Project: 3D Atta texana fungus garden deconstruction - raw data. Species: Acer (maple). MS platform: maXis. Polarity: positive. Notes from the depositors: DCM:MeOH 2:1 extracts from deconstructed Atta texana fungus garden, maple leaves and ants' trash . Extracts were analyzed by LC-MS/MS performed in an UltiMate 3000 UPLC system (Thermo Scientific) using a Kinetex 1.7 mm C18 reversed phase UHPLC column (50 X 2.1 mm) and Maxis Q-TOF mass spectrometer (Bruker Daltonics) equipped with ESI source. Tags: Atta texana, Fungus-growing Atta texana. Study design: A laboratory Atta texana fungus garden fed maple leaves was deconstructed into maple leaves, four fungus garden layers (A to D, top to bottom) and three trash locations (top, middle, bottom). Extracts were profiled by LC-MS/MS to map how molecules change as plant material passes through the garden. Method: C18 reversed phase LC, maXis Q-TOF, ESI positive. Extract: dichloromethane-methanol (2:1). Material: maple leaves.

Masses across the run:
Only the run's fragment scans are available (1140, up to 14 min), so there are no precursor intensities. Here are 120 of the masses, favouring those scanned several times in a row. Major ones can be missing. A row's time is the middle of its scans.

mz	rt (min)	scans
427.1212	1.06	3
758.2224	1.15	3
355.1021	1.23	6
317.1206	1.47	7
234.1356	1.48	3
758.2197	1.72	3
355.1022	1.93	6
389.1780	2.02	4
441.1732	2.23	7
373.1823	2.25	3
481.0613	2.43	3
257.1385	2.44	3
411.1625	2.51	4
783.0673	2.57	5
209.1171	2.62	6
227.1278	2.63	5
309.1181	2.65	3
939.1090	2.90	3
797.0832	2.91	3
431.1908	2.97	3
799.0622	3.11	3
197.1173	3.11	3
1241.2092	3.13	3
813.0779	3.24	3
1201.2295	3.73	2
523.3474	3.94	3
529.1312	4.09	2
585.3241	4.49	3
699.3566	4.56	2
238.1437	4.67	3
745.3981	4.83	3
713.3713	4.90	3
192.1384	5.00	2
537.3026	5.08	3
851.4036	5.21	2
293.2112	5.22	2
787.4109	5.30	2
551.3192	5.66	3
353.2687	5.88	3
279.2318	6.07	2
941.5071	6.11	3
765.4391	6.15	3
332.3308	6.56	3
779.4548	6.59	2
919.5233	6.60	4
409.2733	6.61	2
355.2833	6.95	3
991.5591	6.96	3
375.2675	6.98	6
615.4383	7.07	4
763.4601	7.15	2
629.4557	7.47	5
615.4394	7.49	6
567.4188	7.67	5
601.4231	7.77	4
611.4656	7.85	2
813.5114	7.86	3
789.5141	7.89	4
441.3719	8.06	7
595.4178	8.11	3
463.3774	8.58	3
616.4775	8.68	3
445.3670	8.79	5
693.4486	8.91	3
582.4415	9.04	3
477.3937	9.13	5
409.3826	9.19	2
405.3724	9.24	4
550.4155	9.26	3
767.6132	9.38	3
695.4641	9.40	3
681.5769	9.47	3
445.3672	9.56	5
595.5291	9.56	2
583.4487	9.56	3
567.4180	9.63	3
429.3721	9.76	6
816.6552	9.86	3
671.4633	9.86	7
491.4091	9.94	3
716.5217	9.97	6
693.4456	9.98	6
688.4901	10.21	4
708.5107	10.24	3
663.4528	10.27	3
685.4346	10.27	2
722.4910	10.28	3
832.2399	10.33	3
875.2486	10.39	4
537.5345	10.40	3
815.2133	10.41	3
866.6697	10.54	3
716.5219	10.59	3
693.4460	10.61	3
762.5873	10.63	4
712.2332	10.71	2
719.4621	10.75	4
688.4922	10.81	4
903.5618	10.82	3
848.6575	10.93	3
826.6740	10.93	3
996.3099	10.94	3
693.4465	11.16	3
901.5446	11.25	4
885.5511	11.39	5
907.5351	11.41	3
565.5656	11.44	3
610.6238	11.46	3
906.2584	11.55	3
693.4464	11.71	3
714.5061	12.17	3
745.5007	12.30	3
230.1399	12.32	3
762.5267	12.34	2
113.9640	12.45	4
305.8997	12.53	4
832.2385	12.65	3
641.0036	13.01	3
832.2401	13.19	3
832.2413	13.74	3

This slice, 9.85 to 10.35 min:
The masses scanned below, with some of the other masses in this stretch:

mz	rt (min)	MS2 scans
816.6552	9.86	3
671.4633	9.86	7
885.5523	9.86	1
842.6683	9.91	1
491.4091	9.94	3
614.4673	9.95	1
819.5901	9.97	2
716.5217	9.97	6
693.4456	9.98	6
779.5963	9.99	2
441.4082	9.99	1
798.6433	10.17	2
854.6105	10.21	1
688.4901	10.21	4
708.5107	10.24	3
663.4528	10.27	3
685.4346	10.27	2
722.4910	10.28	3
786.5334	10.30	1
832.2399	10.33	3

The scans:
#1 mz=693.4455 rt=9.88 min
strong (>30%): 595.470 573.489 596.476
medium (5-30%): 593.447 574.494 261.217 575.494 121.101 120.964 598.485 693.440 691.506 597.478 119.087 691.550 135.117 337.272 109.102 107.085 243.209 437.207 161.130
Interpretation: Likely the lipid PA 34:3 (C37H67O8P, [M+Na]+).
Annotated peaks:
  m/z 107.085 C8H11+
  m/z 109.102 C8H13+
  m/z 121.101 C9H13+
  m/z 135.117 C10H15+
  m/z 337.272 C19H38NaO3+
  m/z 437.207 C21H35NaO6P+
  m/z 595.470 C37H64NaO4+ loss of H3PO4
  m/z 693.440 precursor

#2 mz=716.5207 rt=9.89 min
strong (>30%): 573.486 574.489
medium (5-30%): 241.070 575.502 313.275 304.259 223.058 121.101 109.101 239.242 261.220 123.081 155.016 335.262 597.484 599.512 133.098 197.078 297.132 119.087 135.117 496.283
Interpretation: Ion C39H75NO8P+, likely [M+NH4]+ of C39H71O8P; structure open.
Annotated peaks:
  m/z 109.101 C8H13+
  m/z 121.101 C9H13+
  m/z 123.081 C8H11O+
  m/z 135.117 C10H15+
  m/z 313.275 C19H37O3+
  m/z 335.262 C24H33N+•
  m/z 573.486 C37H65O4+
  m/z 575.502 C37H67O4+
  m/z 597.484 C32H70O7P+

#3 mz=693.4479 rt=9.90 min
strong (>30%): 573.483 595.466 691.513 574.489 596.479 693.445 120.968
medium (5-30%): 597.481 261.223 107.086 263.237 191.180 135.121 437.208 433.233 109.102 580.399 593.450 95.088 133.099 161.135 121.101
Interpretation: Ion formula probably C37H67NaO8P+. Another ion of the same compound would help confirm this.

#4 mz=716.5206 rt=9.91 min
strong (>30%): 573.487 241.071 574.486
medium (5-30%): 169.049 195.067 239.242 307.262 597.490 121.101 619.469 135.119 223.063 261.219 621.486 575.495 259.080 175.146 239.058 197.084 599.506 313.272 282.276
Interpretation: Ion formula probably C39H75NO8P+.
Annotated peaks:
  m/z 121.101 C9H13+
  m/z 169.049 C8H9O4+
  m/z 195.067 C13H9NO+•
  m/z 573.487 C37H65O4+
  m/z 574.486 C36H64NO4+
  m/z 619.469 C34H68O7P+ loss of C5H7NO
  m/z 621.486 C34H70O7P+ loss of C5H5NO

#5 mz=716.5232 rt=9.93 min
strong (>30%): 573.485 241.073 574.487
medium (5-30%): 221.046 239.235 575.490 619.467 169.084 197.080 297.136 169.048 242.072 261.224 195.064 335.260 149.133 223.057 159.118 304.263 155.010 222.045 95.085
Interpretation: Ion formula probably C39H75NO8P+. Likely class: Glycerophospholipids.
Annotated peaks:
  m/z 95.085 C7H11+
  m/z 149.133 C11H17+
  m/z 155.010 C3H8O5P+
  m/z 159.118 C12H15+
  m/z 241.073 C14H11NO3+•
  m/z 304.263 C20H34NO+
  m/z 335.260 C21H35O3+
  m/z 573.485 C37H65O4+
  m/z 619.467 C34H68O7P+ loss of C5H7NO

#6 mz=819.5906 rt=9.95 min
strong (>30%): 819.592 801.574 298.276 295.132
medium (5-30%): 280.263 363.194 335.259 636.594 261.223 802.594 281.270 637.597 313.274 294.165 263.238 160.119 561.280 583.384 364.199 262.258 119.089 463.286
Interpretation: No annotation.

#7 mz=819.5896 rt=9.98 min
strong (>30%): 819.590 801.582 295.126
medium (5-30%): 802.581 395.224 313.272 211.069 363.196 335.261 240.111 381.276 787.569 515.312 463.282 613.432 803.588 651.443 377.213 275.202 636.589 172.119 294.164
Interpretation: Losses from the precursor: H2O to 801.582. Low-mass fragments fit 172.119 C6H14N5O+.

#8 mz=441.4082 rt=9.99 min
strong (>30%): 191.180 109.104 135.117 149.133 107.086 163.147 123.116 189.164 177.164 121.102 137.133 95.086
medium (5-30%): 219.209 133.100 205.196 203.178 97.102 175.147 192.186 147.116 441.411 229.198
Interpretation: Ion C31H53O+, likely [M+H]+ of C31H52O; structure open.
Annotated peaks:
  m/z 95.086 C7H11+
  m/z 97.102 C7H13+
  m/z 107.086 C8H11+
  m/z 121.102 C9H13+
  m/z 135.117 C10H15+
  m/z 137.133 C10H17+
  m/z 147.116 C11H15+
  m/z 149.133 C11H17+
  m/z 163.147 C12H19+
  m/z 177.164 C13H21+
  m/z 189.164 C14H21+
  m/z 191.180 C14H23+
  m/z 205.196 C15H25+
  m/z 441.411 precursor

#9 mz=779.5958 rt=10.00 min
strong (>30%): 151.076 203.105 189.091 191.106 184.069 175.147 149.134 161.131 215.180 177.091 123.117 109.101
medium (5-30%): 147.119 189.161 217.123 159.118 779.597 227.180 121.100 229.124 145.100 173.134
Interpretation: Low-mass fragments fit 159.118 C12H15+, 123.117 C9H15+, 109.101 C8H13+.

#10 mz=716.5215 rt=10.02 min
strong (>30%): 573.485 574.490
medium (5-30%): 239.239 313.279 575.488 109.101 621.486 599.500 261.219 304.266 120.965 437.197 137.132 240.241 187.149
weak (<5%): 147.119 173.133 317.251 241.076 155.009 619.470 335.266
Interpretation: Ion formula probably C39H75NO8P+. A better scan would help confirm this.

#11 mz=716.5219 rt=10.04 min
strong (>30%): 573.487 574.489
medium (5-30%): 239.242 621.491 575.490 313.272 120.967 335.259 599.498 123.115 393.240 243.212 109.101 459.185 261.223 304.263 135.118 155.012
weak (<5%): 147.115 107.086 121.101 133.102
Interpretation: Tentatively CCC=CCC=CCC=CCCCCCCCC(=O)OC(COC(=O)CCCCCCCCCCCCCCC)COP(=O)(O)OCC or a related isomer (C39H71O8P, [M+NH4]+). Likely class: Glycerophospholipids.
Annotated peaks:
  m/z 107.086 C8H11+
  m/z 109.101 C8H13+
  m/z 121.101 C9H13+
  m/z 133.102 C10H13+
  m/z 135.118 C10H15+
  m/z 261.223 C18H29O+
  m/z 304.263 C20H34NO+
  m/z 335.259 C21H35O3+
  m/z 393.240 C19H38O6P+
  m/z 573.487 C37H65O4+
  m/z 621.491 C37H68NO4P+•

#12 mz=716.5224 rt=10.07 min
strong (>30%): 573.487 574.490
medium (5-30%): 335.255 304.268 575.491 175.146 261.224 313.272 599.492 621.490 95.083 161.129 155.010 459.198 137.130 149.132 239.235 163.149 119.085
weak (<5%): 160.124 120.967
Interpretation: Tentatively CCC=CCC=CCC=CCCCCCCCC(=O)OC(COC(=O)CCCCCCCCCCCCCCC)COP(=O)(O)OCC or a related isomer (C39H71O8P, [M+NH4]+). Likely class: Glycerophospholipids.
Annotated peaks:
  m/z 149.132 C11H17+
  m/z 155.010 C3H8O5P+
  m/z 163.149 C12H19+
  m/z 573.487 C37H65O4+

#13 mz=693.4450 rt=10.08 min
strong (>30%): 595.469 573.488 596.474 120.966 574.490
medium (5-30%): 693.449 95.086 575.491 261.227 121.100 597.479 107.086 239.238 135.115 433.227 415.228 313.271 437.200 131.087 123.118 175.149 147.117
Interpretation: [M+Na]+ of PA 34:3, C37H67O8P.
Annotated peaks:
  m/z 95.086 C7H11+
  m/z 107.086 C8H11+
  m/z 121.100 C9H13+
  m/z 123.118 C9H15+
  m/z 147.117 C11H15+
  m/z 175.149 C13H19+
  m/z 239.238 C16H31O+
  m/z 573.488 C35H66NaO4+
  m/z 595.469 C37H64NaO4+ loss of H3PO4
  m/z 693.449 precursor

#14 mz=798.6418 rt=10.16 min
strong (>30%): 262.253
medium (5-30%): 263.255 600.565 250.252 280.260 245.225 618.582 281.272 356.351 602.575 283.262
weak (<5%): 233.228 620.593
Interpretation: Ion C46H88NO9+, likely [M+H]+ of C46H87NO9; structure open. Likely class: Sphingolipids.
Annotated peaks:
  m/z 262.253 C18H32N+
  m/z 283.262 C18H35O2+
  m/z 356.351 C22H46NO2+
  m/z 600.565 C44H72+•
  m/z 602.575 C36H76NO5+
  m/z 618.582 C40H76NO3+

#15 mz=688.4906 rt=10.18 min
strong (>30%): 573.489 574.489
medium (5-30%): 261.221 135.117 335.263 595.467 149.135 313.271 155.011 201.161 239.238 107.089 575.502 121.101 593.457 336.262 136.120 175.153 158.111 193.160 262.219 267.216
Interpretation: Composition C37H71NO8P+; not identified further. Likely class: Glycerophospholipids.
Annotated peaks:
  m/z 121.101 C9H13+
  m/z 135.117 C10H15+
  m/z 155.011 C3H8O5P+
  m/z 193.160 C13H21O+
  m/z 239.238 C16H31O+
  m/z 261.221 C18H29O+
  m/z 593.457 C32H66O7P+ loss of C5H5NO

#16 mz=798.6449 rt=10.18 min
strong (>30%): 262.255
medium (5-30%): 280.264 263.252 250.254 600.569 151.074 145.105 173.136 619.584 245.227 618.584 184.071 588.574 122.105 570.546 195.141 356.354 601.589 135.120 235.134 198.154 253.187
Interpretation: Composition C46H88NO9+; not identified further.

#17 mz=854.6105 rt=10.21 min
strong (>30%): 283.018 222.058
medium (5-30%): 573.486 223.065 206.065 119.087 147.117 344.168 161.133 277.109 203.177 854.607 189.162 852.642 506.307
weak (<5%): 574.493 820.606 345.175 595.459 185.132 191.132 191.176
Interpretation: Low-mass fragments fit 161.133 C12H17+, 147.117 C11H15+.

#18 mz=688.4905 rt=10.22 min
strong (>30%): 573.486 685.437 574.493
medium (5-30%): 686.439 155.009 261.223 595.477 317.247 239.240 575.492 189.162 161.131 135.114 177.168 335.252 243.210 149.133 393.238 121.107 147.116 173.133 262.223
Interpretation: Composition C37H71NO8P+; not identified further.

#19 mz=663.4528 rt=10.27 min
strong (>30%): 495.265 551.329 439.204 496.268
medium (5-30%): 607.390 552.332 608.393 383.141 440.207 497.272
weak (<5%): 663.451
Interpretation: Tris(2,4-di-tert-butylphenyl)phosphate, C42H63O4P, [M+H]+, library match (level 2). SMILES CC(C)(C)c1ccc(OP(=O)(Oc2ccc(C(C)(C)C)cc2C(C)(C)C)Oc2ccc(C(C)(C)C)cc2C(C)(C)C)c(C(C)(C)C)c1.
Annotated peaks:
  m/z 383.141 C22H24O4P+
  m/z 439.204 C26H32O4P+
  m/z 495.265 C30H40O4P+
  m/z 551.329 C34H48O4P+
  m/z 607.390 C38H56O4P+ loss of C4H8
  m/z 663.451 precursor

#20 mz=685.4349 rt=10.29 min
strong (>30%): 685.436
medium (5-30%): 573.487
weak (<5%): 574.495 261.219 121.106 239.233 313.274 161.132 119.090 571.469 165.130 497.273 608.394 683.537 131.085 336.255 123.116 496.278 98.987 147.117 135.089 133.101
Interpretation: Elutes with scan 19, and the two masses fit one molecule, C42H63O4P, as [M+H]+ there and [M+Na]+ here. The ion is then C42H63NaO4P+.

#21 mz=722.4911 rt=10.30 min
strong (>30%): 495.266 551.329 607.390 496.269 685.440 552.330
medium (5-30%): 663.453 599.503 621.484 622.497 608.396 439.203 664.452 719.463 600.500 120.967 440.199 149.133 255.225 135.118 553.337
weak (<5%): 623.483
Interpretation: Low-mass fragments fit 149.133 C11H17+, 135.118 C10H15+.

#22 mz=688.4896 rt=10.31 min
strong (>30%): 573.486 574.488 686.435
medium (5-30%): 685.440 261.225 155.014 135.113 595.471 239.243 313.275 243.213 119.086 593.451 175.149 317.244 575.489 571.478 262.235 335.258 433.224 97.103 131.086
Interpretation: Composition C37H71NO8P+; not identified further.

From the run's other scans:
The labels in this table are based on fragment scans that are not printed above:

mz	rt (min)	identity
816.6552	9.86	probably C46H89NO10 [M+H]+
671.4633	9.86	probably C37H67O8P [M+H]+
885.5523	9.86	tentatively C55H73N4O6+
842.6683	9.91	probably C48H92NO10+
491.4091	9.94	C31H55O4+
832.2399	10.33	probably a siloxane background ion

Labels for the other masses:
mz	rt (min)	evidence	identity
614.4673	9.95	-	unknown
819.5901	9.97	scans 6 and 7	unknown
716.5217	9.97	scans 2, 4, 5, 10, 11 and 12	tentatively CCC=CCC=CCC=CCCCCCCCC(=O)OC(COC(=O)CCCCCCCCCCCCCCC)COP(=O)(O)OCC or an isomer, C39H71O8P [M+NH4]+
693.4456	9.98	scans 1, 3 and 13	likely PA 34:3, C37H67O8P [M+Na]+
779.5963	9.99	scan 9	unknown
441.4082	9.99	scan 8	probably C31H52O [M+H]+
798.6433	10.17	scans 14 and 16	probably C46H87NO9 [M+H]+
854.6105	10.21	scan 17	unknown
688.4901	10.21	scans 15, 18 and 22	C37H71NO8P+
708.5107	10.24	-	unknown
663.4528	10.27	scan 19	putatively Tris(2,4-di-tert-butylphenyl)phosphate, C42H63O4P [M+H]+, usually a lab contaminant
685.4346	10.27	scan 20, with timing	probably [M+Na]+ of the molecule that gives 663.4528 (putatively Tris(2,4-di-tert-butylphenyl)phosphate), usually a lab contaminant
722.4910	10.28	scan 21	unknown
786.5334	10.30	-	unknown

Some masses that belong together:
- At 10.27 min, 2 masses probably come from one molecule, putatively Tris(2,4-di-tert-butylphenyl)phosphate (C42H63O4P), usually a lab contaminant: 663.4528 [M+H]+ and 685.4346 [M+Na]+.